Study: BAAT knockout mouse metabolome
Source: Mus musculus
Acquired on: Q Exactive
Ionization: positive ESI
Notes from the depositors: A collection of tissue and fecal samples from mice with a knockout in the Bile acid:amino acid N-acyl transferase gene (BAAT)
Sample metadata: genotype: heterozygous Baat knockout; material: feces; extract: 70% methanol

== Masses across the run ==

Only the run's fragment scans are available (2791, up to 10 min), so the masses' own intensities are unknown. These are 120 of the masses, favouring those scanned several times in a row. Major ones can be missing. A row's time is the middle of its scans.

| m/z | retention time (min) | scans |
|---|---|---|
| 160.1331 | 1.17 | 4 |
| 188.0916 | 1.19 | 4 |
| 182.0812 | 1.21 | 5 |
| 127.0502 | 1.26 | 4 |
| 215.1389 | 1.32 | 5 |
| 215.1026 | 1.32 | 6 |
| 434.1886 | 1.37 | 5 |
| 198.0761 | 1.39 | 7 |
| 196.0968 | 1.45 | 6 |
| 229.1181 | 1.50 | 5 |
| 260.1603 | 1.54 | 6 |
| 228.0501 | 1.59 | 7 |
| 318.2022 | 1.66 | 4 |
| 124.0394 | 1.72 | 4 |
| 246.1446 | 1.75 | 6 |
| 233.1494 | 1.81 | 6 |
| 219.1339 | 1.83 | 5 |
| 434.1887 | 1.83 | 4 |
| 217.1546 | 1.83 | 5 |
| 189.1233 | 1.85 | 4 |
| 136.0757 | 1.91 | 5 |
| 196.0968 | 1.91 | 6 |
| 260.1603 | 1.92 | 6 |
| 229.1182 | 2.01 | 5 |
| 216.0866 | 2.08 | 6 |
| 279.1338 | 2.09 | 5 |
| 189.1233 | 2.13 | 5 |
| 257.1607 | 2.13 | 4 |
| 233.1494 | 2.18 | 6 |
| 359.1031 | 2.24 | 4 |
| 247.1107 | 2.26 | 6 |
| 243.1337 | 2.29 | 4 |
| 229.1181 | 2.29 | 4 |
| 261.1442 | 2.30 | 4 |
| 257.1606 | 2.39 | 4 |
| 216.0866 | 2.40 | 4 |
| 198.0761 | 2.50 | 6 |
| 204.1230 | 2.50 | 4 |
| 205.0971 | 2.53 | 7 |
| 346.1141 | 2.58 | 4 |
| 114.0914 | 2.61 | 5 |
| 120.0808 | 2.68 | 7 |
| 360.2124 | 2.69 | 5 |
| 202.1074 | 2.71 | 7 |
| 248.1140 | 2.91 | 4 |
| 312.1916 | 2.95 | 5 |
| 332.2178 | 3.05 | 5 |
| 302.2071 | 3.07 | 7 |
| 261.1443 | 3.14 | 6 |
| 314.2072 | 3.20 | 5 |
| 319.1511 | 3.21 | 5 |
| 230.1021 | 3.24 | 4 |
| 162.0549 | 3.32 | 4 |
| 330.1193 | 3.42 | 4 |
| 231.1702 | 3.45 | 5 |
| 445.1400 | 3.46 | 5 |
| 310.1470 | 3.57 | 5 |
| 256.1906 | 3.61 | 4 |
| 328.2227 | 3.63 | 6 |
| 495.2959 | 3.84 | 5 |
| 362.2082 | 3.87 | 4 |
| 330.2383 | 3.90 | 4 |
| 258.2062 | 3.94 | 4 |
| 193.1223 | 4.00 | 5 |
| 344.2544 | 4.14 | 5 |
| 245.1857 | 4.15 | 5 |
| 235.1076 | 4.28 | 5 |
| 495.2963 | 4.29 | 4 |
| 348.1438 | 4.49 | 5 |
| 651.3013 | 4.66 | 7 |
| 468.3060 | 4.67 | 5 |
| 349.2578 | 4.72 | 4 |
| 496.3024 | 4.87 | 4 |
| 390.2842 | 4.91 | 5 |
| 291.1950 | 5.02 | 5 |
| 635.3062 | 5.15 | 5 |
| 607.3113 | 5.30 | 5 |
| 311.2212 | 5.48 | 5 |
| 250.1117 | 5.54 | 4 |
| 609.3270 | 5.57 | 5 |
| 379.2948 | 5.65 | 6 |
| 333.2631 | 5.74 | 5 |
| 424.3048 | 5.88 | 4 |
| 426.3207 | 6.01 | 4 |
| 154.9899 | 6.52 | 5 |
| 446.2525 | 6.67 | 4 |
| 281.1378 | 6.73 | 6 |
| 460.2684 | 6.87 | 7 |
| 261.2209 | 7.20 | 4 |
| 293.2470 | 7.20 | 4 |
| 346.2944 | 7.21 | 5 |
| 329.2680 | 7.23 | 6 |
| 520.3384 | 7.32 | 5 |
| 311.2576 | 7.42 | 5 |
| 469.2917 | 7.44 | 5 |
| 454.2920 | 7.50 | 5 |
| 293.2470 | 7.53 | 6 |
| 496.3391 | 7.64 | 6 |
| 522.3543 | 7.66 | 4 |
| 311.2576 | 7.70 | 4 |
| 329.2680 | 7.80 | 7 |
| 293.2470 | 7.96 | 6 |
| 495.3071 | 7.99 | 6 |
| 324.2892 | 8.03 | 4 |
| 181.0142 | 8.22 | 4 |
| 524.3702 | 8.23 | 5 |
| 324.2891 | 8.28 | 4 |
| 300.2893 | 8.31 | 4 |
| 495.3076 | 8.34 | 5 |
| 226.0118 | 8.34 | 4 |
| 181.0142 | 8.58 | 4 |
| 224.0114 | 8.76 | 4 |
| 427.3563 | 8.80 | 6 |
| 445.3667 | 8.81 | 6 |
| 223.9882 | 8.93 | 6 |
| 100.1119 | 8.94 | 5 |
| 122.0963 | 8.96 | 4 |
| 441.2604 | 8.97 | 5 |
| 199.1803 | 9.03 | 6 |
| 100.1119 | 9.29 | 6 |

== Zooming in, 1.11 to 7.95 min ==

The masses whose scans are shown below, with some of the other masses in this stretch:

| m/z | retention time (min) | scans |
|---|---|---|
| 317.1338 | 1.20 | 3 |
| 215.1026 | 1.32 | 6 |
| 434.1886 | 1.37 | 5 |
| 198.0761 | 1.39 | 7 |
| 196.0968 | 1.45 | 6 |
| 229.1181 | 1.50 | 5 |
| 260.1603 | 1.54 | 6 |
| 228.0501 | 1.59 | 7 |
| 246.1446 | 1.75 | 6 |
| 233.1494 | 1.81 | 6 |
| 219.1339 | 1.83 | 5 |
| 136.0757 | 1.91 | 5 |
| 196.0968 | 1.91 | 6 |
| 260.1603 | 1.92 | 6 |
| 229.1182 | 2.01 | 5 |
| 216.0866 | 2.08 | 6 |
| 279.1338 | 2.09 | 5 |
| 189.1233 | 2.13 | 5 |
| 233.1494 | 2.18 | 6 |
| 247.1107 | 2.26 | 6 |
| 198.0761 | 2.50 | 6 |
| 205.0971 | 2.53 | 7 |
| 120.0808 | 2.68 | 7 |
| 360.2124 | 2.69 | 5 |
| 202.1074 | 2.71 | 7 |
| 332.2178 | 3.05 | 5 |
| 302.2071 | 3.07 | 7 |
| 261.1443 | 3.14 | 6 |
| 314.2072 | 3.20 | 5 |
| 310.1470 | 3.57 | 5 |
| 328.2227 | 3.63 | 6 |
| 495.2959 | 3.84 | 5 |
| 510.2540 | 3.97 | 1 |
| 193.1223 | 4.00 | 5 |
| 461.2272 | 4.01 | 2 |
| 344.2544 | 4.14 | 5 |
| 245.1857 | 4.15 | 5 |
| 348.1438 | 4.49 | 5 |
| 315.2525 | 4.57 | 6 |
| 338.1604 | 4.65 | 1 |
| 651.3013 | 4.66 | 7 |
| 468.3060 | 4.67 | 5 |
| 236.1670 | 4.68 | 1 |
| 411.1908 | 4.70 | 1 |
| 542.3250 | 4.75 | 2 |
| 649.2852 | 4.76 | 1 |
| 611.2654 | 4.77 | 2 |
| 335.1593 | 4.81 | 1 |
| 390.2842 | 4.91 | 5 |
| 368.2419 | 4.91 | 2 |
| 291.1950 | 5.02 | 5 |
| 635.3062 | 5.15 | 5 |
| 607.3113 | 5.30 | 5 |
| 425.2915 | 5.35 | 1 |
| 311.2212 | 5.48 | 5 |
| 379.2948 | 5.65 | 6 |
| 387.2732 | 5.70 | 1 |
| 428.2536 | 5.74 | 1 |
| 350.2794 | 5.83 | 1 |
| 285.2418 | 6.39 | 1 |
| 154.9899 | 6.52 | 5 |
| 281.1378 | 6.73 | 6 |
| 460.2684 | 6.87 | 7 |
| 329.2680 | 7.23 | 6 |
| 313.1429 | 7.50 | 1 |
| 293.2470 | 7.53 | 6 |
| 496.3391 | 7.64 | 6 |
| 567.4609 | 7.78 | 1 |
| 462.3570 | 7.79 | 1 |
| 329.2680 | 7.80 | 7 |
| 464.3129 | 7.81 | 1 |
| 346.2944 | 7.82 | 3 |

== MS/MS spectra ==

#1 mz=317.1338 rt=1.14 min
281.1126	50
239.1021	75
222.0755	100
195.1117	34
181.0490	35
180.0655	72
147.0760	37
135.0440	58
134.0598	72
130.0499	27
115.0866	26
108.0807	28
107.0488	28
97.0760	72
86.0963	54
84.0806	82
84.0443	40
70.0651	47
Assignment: Likely formula C13H20N2O7 ([M+H]+, ion C13H21N2O7+). (p = 0.93).
Peaks: 281.1126 = C13H17N2O5+ (2 H2O lost) | 239.1021 = C11H15N2O4+ (C2H6O3 lost) | 222.0755 = C11H12NO4+ | 195.1117 = C10H15N2O2+ | 181.0490 = C9H9O4+ | 180.0655 = C9H10NO3+ | 147.0760 = C5H11N2O3+ | 135.0440 = C8H7O2+ | 134.0598 = C8H8NO+ | 130.0499 = C5H8NO3+ | 115.0866 = C5H11N2O+ | 108.0807 = C7H10N+ | 107.0488 = C7H7O+ | 97.0760 = C5H9N2+ | 86.0963 = C5H12N+ | 84.0806 = C5H10N+ | 84.0443 = C4H6NO+ | 70.0651 = C4H8N+
Ranked candidates: 5,7-Di-N-acetyl-legionaminic acid, CC(=O)NC(C(C)O)C1OC(O)(C(=O)O)CC(O)C1NC(C)=O as [M+H-H2O]+: 0.13 | CC(=O)NC(C(C)O)C1OC(C(=O)O)=CC(O)C1NC(C)=O as [M+H]+ (in silico): 0.10 | none of these: 0.77

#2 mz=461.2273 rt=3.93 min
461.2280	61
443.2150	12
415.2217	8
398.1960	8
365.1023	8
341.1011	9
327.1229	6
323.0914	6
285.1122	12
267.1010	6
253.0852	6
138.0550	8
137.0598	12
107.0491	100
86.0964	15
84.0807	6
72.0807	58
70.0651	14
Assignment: Level 4: C24H32N2O7 | [M+H]+.
Peaks: 461.2280 = precursor | 415.2217 = C23H31N2O5+ (CH2O2 lost) | 398.1960 = C23H28NO5+ (CH5NO2 lost) | 327.1229 = C19H19O5+ | 285.1122 = C17H17O4+ | 267.1010 = C17H15O3+ | 253.0852 = C16H13O3+ | 138.0550 = C7H8NO2+ | 137.0598 = C8H9O2+ | 107.0491 = C7H7O+ | 86.0964 = C5H12N+ | 84.0807 = C5H10N+ | 72.0807 = C4H10N+ | 70.0651 = C4H8N+

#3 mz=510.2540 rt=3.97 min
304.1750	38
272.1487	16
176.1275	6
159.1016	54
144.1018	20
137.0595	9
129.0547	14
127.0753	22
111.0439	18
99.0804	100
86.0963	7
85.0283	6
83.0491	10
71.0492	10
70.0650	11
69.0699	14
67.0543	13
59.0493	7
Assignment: Formula only (level 4): ion C22H40NO12+; adduct uncertain.
Peaks: 304.1750 = C14H26NO6+ | 272.1487 = C13H22NO5+ | 176.1275 = C8H18NO3+ | 159.1016 = C8H15O3+ | 137.0595 = C8H9O2+ | 129.0547 = C6H9O3+ | 127.0753 = C7H11O2+ | 111.0439 = C6H7O2+ | 99.0804 = C6H11O+ | 85.0283 = C4H5O2+ | 83.0491 = C5H7O+ | 71.0492 = C4H7O+ | 69.0699 = C5H9+ | 67.0543 = C5H7+ | 59.0493 = C3H7O+

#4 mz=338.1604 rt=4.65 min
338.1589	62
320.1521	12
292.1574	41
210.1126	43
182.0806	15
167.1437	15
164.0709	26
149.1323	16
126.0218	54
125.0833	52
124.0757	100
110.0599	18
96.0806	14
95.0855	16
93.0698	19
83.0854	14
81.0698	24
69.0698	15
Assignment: Likely formula C17H23NO6 ([M+H]+, ion C17H24NO6+). A better scan would help confirm this. (p = 0.72).
Peaks: 338.1589 = precursor | 210.1126 = C11H16NO3+ | 182.0806 = C9H12NO3+ | 167.1437 = C11H19O+ | 164.0709 = C9H10NO2+ | 149.1323 = C11H17+ | 124.0757 = C7H10NO+ | 110.0599 = C6H8NO+ | 96.0806 = C6H10N+ | 95.0855 = C7H11+ | 93.0698 = C7H9+ | 83.0854 = C6H11+ | 81.0698 = C6H9+ | 69.0698 = C5H9+

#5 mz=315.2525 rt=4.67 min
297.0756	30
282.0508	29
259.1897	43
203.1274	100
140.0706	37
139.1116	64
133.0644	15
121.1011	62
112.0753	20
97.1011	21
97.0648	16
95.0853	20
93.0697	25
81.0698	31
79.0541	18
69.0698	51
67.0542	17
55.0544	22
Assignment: [M+H]+ of C18H34O4, probably Dibutyl sebacate, CCCCOC(=O)CCCCCCCCC(=O)OCCCC. (p = 0.87). Class: Fatty Acyls.
Peaks: 259.1897 = C14H27O4+ (piece *OC(=O)CCCCCCCCC(=O)OCCCC) | 203.1274 = C10H19O4+ | 139.1116 = C9H15O+ | 133.0644 = C9H9O+ | 121.1011 = C9H13+ | 97.1011 = C7H13+ | 97.0648 = C6H9O+ | 95.0853 = C7H11+ | 93.0697 = C7H9+ | 81.0698 = C6H9+ | 79.0541 = C6H7+ | 69.0698 = C5H9+ | 67.0542 = C5H7+ | 55.0544 = C4H7+
Ranked candidates for C18H34O4 [M+H]+: Dibutyl sebacate, CCCCOC(=O)CCCCCCCCC(=O)OCCCC: 0.87 | none of these: 0.13

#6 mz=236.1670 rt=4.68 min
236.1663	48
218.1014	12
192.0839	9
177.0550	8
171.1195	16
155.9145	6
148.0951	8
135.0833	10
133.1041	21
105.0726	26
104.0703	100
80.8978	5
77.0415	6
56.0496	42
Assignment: Low-mass fragments fit 104.0703 C4H10NO2+. Ranked ion formulas (unconfirmed): C11H26NO2S+ 0.48. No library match.

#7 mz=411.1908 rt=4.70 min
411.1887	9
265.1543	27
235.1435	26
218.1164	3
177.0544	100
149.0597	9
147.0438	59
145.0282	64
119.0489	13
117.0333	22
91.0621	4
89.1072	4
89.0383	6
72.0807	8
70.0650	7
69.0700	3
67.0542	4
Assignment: [M+H]+ of C23H26N2O5, probably COc1cc(C=CC(=O)NCCCCNC(=O)C=Cc2ccc(O)cc2)ccc1O. (p = 0.73). Class: Cinnamic acids and derivatives.
Peaks: 411.1887 = precursor | 265.1543 = C14H21N2O3+ | 235.1435 = C13H19N2O2+ (piece *NCCCCNC(=O)C=Cc1ccc(O)cc1) | 177.0544 = C10H9O3+ feruloyl acylium | 149.0597 = C9H9O2+ | 147.0438 = C9H7O2+ coumaroyl acylium | 145.0282 = C9H5O2+ | 119.0489 = C8H7O+ (piece *C=Cc1ccc(O)cc1) | 117.0333 = C8H5O+ | 89.0383 = C7H5+ | 72.0807 = C4H10N+ | 70.0650 = C4H8N+
Ranked candidates for C23H26N2O5 [M+H]+: COc1cc(C=CC(=O)NCCCCNC(=O)C=Cc2ccc(O)cc2)ccc1O: 0.73 | Coumaroyl feruloylputrescine, COc1cc(C=CC(=O)N(CCCCN)C(=O)C=Cc2ccc(O)cc2)ccc1O: 0.04 | none of these: 0.23

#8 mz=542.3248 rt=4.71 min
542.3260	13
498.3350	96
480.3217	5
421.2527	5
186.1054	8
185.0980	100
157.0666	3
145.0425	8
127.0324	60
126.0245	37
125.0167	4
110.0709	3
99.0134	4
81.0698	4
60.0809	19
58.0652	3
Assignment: Neutral losses: CO2 to 498.3350. Low-mass fragments fit 60.0809 C3H10N+. Formula: undetermined. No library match.

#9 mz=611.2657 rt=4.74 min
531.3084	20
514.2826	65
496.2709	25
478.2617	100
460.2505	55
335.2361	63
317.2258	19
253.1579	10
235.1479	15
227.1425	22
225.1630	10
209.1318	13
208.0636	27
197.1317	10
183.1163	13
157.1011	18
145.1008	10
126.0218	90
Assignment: Likely formula C26H43NO10S2 ([M+NH4]+, ion C26H47N2O10S2+). (p = 0.85).
Peaks: 531.3084 = C26H47N2O7S+ (SO3 lost) | 514.2826 = C26H44NO7S+ (H3NO3S lost) | 227.1425 = C16H19O+ | 225.1630 = C17H21+ | 208.0636 = C7H14NO4S+ | 197.1317 = C15H17+ | 183.1163 = C14H15+ | 157.1011 = C12H13+ | 145.1008 = C11H13+ | 126.0218 = C2H8NO3S+
Ranked candidates for C26H43NO10S2 [M+NH4]+: CC(CCC(=O)NCCS(=O)(=O)O)C1CCC2C3C(=O)CC4CC(OS(=O)(=O)O)CCC4(C)C3CC(O)C12C (in silico): 0.06 | CC(CCC(=O)NCCS(=O)(=O)O)C1CCC2C3C(OS(=O)(=O)O)CC4CC(=O)CCC4(C)C3CC(O)C12C (in silico): 0.04 | none of these: 0.90

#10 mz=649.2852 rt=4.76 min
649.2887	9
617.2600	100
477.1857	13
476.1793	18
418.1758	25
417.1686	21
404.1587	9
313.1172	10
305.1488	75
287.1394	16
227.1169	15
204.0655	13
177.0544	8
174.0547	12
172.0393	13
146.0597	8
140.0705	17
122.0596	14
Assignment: Likely formula C34H40N4O9 ([M+H]+, ion C34H41N4O9+). (p = 0.70).
Peaks: 649.2887 = precursor | 617.2600 = C33H37N4O8+ (CH4O lost) | 477.1857 = C23H29N2O9+ | 476.1793 = C26H26N3O6+ | 418.1758 = C24H24N3O4+ | 417.1686 = C26H25O5+ | 404.1587 = C23H22N3O4+ | 313.1172 = C17H17N2O4+ | 305.1488 = C16H21N2O4+ | 287.1394 = C16H19N2O3+ | 227.1169 = C14H15N2O+ | 204.0655 = C11H10NO3+ | 177.0544 = C10H9O3+ | 174.0547 = C10H8NO2+ | 172.0393 = C10H6NO2+ | 146.0597 = C9H8NO+ | 140.0705 = C7H10NO2+ | 122.0596 = C7H8NO+

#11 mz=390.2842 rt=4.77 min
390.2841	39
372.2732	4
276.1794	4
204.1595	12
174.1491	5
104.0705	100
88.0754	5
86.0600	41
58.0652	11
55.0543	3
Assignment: Best ion formula, uncertain: C20H40NO6+. A better scan would help confirm this. (p = 0.87).
Peaks: 390.2841 = precursor | 204.1595 = C10H22NO3+ | 174.1491 = C9H20NO2+ | 104.0705 = C4H10NO2+ | 88.0754 = C4H10NO+ | 86.0600 = C4H8NO+ | 58.0652 = C3H8N+

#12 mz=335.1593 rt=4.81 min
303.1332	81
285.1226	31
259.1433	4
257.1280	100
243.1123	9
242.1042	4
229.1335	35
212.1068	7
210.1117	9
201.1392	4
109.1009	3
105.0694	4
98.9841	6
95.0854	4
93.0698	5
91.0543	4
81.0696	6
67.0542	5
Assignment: Likely formula C17H22N2O5 ([M+H]+, ion C17H23N2O5+). (p = 0.96).
Peaks: 303.1332 = C16H19N2O4+ (CH4O lost) | 285.1226 = C16H17N2O3+ | 259.1433 = C15H19N2O2+ (C2H4O3 lost) | 257.1280 = C15H17N2O2+ (C2H6O3 lost) | 243.1123 = C14H15N2O2+ (C3H8O3 lost) | 229.1335 = C14H17N2O+ | 212.1068 = C14H14NO+ | 210.1117 = C11H16NO3+ | 105.0694 = C8H9+ | 93.0698 = C7H9+ | 81.0696 = C6H9+ | 67.0542 = C5H7+

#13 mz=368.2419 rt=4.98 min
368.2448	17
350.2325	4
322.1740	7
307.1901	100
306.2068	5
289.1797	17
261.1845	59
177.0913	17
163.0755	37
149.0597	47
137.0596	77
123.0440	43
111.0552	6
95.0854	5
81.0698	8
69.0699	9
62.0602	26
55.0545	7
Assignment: Best ion formula, uncertain: C20H34NO5+. (p = 0.59).
Peaks: 368.2448 = precursor | 350.2325 = C20H32NO4+ (H2O lost) | 307.1901 = C18H27O4+ (C2H7NO lost) | 306.2068 = C18H28NO3+ (C2H6O2 lost) | 289.1797 = C18H25O3+ | 261.1845 = C17H25O2+ | 177.0913 = C11H13O2+ | 163.0755 = C10H11O2+ | 149.0597 = C9H9O2+ | 137.0596 = C8H9O2+ | 123.0440 = C7H7O2+ | 95.0854 = C7H11+ | 81.0698 = C6H9+ | 69.0699 = C5H9+ | 62.0602 = C2H8NO+ | 55.0545 = C4H7+

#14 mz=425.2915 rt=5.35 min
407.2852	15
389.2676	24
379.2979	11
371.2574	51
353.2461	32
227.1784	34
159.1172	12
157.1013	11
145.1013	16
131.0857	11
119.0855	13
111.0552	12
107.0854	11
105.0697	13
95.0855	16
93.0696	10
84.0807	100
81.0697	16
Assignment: Low-mass fragments fit 159.1172 C12H15+, 157.1013 C12H13+, 145.1013 C11H13+, 131.0857 C10H11+, 119.0855 C9H11+, 111.0552 C5H7N2O+, 107.0854 C8H11+, 105.0697 C8H9+, 95.0855 C7H11+, 93.0696 C7H9+, 84.0807 C5H10N+, 81.0697 C6H9+. Formula: undetermined. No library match.

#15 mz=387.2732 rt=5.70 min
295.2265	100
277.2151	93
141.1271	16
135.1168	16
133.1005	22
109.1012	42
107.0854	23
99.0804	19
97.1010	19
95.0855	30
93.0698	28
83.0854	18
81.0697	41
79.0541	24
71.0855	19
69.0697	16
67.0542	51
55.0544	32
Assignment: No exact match. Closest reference: MG 18:3 ([M+H]+ 353.2686), shifted by +34.0055 (+H2O2). So [M+H]+ of C21H38O6. The formula is firmer than the structure.
Peaks: 295.2265 = C18H31O3+ (C3H8O3 lost) | 277.2151 = C18H29O2+ | 135.1168 = C10H15+ | 133.1005 = C10H13+ | 109.1012 = C8H13+ | 107.0854 = C8H11+ | 99.0804 = C6H11O+ | 97.1010 = C7H13+ | 95.0855 = C7H11+ | 93.0698 = C7H9+ | 83.0854 = C6H11+ | 81.0697 = C6H9+ | 79.0541 = C6H7+ | 69.0697 = C5H9+ | 67.0542 = C5H7+ | 55.0544 = C4H7+

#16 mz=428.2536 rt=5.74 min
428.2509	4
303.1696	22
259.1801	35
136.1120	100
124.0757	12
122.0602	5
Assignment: Formula only (level 4): C24H33N3O4, [M+H]+.
Peaks: 428.2509 = precursor | 303.1696 = C17H23N2O3+ | 259.1801 = C16H23N2O+ | 136.1120 = C9H14N+ | 124.0757 = C7H10NO+ | 122.0602 = C7H8NO+

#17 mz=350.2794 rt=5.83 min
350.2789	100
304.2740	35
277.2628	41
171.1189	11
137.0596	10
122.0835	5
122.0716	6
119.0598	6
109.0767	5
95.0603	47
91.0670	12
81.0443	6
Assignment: Likely formula C20H35N3O2 ([M+H]+, ion C20H36N3O2+). (p = 0.88).
Peaks: 350.2789 = precursor | 304.2740 = C19H34N3+ (CH2O2 lost) | 277.2628 = C18H33N2+ (C2H3NO2 lost) | 137.0596 = C8H9O2+ | 122.0716 = C6H8N3+ | 119.0598 = C7H7N2+ | 109.0767 = C6H9N2+ | 95.0603 = C5H7N2+ | 81.0443 = C4H5N2+

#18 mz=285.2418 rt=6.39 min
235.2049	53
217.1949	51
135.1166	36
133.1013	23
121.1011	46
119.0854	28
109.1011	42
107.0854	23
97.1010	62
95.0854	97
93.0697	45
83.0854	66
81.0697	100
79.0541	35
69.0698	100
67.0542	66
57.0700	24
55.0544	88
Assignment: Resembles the [M+H]+ spectrum of FA 16:1 (m/z 255.2319); the precursor differs by +CH2O. Likely C17H32O3, observed as [M+H]+. Treat the relationship as a lead only.
Peaks: 135.1166 = C10H15+ | 121.1011 = C9H13+ | 109.1011 = C8H13+ | 107.0854 = C8H11+ | 97.1010 = C7H13+ | 95.0854 = C7H11+ | 93.0697 = C7H9+ | 83.0854 = C6H11+ | 81.0697 = C6H9+ | 79.0541 = C6H7+ | 69.0698 = C5H9+ | 67.0542 = C5H7+ | 57.0700 = C4H9+ | 55.0544 = C4H7+

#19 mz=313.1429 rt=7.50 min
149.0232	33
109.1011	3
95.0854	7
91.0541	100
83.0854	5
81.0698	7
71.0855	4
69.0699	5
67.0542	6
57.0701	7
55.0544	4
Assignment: [M+H]+ of C19H20O4: Benzyl butyl phthalate, CCCCOC(=O)c1ccccc1C(=O)OCc1ccccc1, or an isomer much like it. (p = 0.90).
Peaks: 149.0232 = C8H5O3+ | 95.0854 = C7H11+ | 91.0541 = C7H7+ | 83.0854 = C6H11+ | 81.0698 = C6H9+ | 69.0699 = C5H9+ | 67.0542 = C5H7+ | 57.0701 = C4H9+ | 55.0544 = C4H7+

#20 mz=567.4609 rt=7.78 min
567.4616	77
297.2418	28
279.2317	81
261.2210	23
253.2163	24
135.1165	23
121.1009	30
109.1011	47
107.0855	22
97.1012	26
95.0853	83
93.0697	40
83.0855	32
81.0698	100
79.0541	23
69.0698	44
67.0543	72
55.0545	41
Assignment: Best ion formula, uncertain: C34H63O6+. (p = 0.53).
Peaks: 567.4616 = precursor | 297.2418 = C18H33O3+ | 279.2317 = C18H31O2+ | 261.2210 = C18H29O+ | 253.2163 = C16H29O2+ | 135.1165 = C10H15+ | 121.1009 = C9H13+ | 109.1011 = C8H13+ | 107.0855 = C8H11+ | 97.1012 = C7H13+ | 95.0853 = C7H11+ | 93.0697 = C7H9+ | 83.0855 = C6H11+ | 81.0698 = C6H9+ | 79.0541 = C6H7+ | 69.0698 = C5H9+ | 67.0543 = C5H7+ | 55.0545 = C4H7+

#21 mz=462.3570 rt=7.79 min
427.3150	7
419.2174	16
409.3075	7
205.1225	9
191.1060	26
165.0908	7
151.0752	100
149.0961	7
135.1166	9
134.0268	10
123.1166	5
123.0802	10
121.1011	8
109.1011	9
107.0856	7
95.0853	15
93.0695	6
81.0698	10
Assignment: Likely formula C28H44O4 ([M+NH4]+, ion C28H48NO4+). (p = 0.93).
Peaks: 205.1225 = C13H17O2+ | 191.1060 = C12H15O2+ | 165.0908 = C10H13O2+ | 151.0752 = C9H11O2+ | 149.0961 = C10H13O+ | 135.1166 = C10H15+ | 123.1166 = C9H15+ | 123.0802 = C8H11O+ | 121.1011 = C9H13+ | 109.1011 = C8H13+ | 107.0856 = C8H11+ | 95.0853 = C7H11+ | 93.0695 = C7H9+ | 81.0698 = C6H9+

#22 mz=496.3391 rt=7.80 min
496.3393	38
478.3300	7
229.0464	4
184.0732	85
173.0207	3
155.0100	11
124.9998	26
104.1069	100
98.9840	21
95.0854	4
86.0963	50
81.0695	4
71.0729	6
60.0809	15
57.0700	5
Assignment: Fragments are those of a lysophosphatidylcholine. Mass fits LPC 16:0, C24H50NO7P, as [M+H]+.
Peaks: 496.3393 = precursor | 478.3300 = C24H49NO6P+ (H2O lost) | 184.0732 = C5H15NO4P+ | 155.0100 = C3H8O5P+ | 124.9998 = C2H6O4P+ | 104.1069 = C5H14NO+ | 98.9840 = H4O4P+ | 95.0854 = C7H11+ | 86.0963 = C5H12N+ | 60.0809 = C3H10N+ | 57.0700 = C4H9+

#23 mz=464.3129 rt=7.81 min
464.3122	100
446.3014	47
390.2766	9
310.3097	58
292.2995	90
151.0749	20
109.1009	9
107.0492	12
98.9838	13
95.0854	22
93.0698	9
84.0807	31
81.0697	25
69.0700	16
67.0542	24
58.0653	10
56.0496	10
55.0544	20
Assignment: Likely formula C23H46NO6P ([M+H]+, ion C23H47NO6P+). (p = 0.95).
Peaks: 464.3122 = precursor | 446.3014 = C23H45NO5P+ (H2O lost) | 390.2766 = C20H41NO4P+ (C3H6O2 lost) | 310.3097 = C20H40NO+ | 292.2995 = C20H38N+ | 151.0749 = C9H11O2+ | 109.1009 = C8H13+ | 107.0492 = C7H7O+ | 98.9838 = H4O4P+ | 95.0854 = C7H11+ | 93.0698 = C7H9+ | 84.0807 = C5H10N+ | 81.0697 = C6H9+ | 69.0700 = C5H9+ | 67.0542 = C5H7+ | 58.0653 = C3H8N+ | 56.0496 = C3H6N+ | 55.0544 = C4H7+
Ranked candidates for C23H46NO6P [M+H]+: CCCCCC=CCC=CCCCCCCCCNCCOP(=O)(O)OCC(O)CO (in silico): 0.13 | none of these: 0.87

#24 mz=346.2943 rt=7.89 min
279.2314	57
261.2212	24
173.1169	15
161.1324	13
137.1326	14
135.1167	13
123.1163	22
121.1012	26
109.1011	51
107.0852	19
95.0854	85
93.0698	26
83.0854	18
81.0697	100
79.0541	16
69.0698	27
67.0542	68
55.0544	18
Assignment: Likely formula C19H36O4 ([M+NH4]+, ion C19H40NO4+). (p = 0.94).
Peaks: 279.2314 = C18H31O2+ | 261.2212 = C18H29O+ | 173.1169 = C9H17O3+ | 161.1324 = C12H17+ | 137.1326 = C10H17+ | 135.1167 = C10H15+ | 123.1163 = C9H15+ | 121.1012 = C9H13+ | 109.1011 = C8H13+ | 107.0852 = C8H11+ | 95.0854 = C7H11+ | 93.0698 = C7H9+ | 83.0854 = C6H11+ | 81.0697 = C6H9+ | 79.0541 = C6H7+ | 69.0698 = C5H9+ | 67.0542 = C5H7+ | 55.0544 = C4H7+

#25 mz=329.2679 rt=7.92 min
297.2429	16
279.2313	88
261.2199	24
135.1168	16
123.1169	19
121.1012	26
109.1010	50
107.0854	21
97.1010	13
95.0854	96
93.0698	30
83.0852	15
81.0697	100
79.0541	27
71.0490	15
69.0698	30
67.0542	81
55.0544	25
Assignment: Elutes with scan 24, and together they fit one molecule, C19H36O4, as [M+NH4]+ there and [M+H]+ here. That would make the ion C19H37O4+.
Peaks: 297.2429 = C18H33O3+ (CH4O lost) | 279.2313 = C18H31O2+ | 135.1168 = C10H15+ | 123.1169 = C9H15+ | 121.1012 = C9H13+ | 109.1010 = C8H13+ | 107.0854 = C8H11+ | 97.1010 = C7H13+ | 95.0854 = C7H11+ | 93.0698 = C7H9+ | 83.0852 = C6H11+ | 81.0697 = C6H9+ | 79.0541 = C6H7+ | 71.0490 = C4H7O+ | 69.0698 = C5H9+ | 67.0542 = C5H7+ | 55.0544 = C4H7+

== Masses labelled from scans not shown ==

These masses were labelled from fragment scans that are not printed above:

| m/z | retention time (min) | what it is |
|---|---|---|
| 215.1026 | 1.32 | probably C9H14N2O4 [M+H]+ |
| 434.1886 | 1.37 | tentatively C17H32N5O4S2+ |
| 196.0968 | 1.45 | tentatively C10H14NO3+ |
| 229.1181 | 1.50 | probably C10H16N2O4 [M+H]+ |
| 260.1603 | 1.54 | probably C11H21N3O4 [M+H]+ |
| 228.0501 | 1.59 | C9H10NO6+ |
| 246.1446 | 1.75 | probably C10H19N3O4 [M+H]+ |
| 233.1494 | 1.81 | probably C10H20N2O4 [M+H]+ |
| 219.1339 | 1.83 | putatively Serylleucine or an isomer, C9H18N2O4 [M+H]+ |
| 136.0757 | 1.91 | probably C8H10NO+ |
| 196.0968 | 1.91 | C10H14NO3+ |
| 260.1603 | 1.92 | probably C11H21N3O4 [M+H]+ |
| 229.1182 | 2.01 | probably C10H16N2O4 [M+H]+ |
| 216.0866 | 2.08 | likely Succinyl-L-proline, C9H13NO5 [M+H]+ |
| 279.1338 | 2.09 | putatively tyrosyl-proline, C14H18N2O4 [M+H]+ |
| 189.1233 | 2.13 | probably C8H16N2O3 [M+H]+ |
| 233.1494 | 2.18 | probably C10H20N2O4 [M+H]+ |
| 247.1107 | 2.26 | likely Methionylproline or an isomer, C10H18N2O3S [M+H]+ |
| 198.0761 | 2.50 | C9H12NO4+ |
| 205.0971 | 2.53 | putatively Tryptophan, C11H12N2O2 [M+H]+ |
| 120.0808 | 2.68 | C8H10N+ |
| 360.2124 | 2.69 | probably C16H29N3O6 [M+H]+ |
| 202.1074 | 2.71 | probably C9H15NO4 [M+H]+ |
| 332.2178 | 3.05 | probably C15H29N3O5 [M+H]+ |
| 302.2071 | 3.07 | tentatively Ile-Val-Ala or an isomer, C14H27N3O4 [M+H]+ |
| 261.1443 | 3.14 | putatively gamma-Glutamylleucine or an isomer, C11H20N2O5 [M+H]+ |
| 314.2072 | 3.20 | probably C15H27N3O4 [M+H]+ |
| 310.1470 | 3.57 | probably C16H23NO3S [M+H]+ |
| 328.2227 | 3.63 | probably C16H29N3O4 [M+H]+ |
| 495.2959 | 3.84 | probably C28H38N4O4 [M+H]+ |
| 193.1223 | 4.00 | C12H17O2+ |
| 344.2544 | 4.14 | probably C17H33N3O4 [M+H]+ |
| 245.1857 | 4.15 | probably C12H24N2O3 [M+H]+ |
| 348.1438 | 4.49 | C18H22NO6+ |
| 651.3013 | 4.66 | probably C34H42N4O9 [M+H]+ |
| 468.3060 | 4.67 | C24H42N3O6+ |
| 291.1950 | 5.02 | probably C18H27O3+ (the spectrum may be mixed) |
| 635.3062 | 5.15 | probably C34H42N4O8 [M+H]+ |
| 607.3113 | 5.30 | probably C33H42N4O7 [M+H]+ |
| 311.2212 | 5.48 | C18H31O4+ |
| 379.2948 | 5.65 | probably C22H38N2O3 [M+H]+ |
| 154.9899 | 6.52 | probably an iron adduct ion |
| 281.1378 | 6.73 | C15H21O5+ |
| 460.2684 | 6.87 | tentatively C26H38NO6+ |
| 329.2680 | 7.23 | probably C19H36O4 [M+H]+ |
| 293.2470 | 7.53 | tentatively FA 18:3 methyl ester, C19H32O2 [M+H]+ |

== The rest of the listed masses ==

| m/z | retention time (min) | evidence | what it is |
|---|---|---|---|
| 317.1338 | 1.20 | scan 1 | probably C13H20N2O7 [M+H]+ |
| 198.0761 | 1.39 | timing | probably [M+H-NH3]+ of the molecule that gives 215.1026 (C9H14N2O4) |
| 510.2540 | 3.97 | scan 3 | C22H40NO12+ |
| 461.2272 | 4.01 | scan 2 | probably C24H32N2O7 [M+H]+ |
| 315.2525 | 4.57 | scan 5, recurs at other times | likely Dibutyl sebacate, C18H34O4 [M+H]+, usually a lab contaminant (perhaps background, or a peak's tail) |
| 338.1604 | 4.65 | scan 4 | probably C17H23NO6 [M+H]+ |
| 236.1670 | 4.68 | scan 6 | unlabelled |
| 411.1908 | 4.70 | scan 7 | likely COc1cc(C=CC(=O)NCCCCNC(=O)C=Cc2ccc(O)cc2)ccc1O, C23H26N2O5 [M+H]+ |
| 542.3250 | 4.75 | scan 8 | unlabelled |
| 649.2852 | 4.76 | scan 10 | probably C34H40N4O9 [M+H]+ |
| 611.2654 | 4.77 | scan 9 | probably C26H43NO10S2 [M+NH4]+ |
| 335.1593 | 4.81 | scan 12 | probably C17H22N2O5 [M+H]+ |
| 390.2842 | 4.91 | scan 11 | tentatively C20H40NO6+ |
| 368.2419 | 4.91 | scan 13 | tentatively C20H34NO5+ |
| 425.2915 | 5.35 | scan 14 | unlabelled |
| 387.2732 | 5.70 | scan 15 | probably C21H38O6 [M+H]+ |
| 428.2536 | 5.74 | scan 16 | probably C24H33N3O4 [M+H]+ |
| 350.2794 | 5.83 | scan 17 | probably C20H35N3O2 [M+H]+ |
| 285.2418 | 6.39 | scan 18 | probably C17H32O3 [M+H]+ |
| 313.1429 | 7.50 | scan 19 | Benzyl butyl phthalate or an isomer, C19H20O4 [M+H]+, usually a lab contaminant |
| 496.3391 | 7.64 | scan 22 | LPC 16:0, C24H50NO7P [M+H]+ |
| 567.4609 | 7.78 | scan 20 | tentatively C34H63O6+ |
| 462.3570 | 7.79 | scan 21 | probably C28H44O4 [M+NH4]+ |
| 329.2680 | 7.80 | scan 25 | probably C19H36O4 [M+H]+ |
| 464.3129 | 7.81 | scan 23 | probably C23H46NO6P [M+H]+ |
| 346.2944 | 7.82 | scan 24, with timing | probably [M+NH4]+ of the molecule that gives 329.2680 (C19H36O4) |

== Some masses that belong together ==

- At 1.32 min, 2 masses probably come from one molecule, C9H14N2O4: 215.1026 [M+H]+ and 198.0761 [M+H-NH3]+.
- At 7.80 min, 2 masses probably come from one molecule, C19H36O4: 329.2680 [M+H]+ and 346.2944 [M+NH4]+.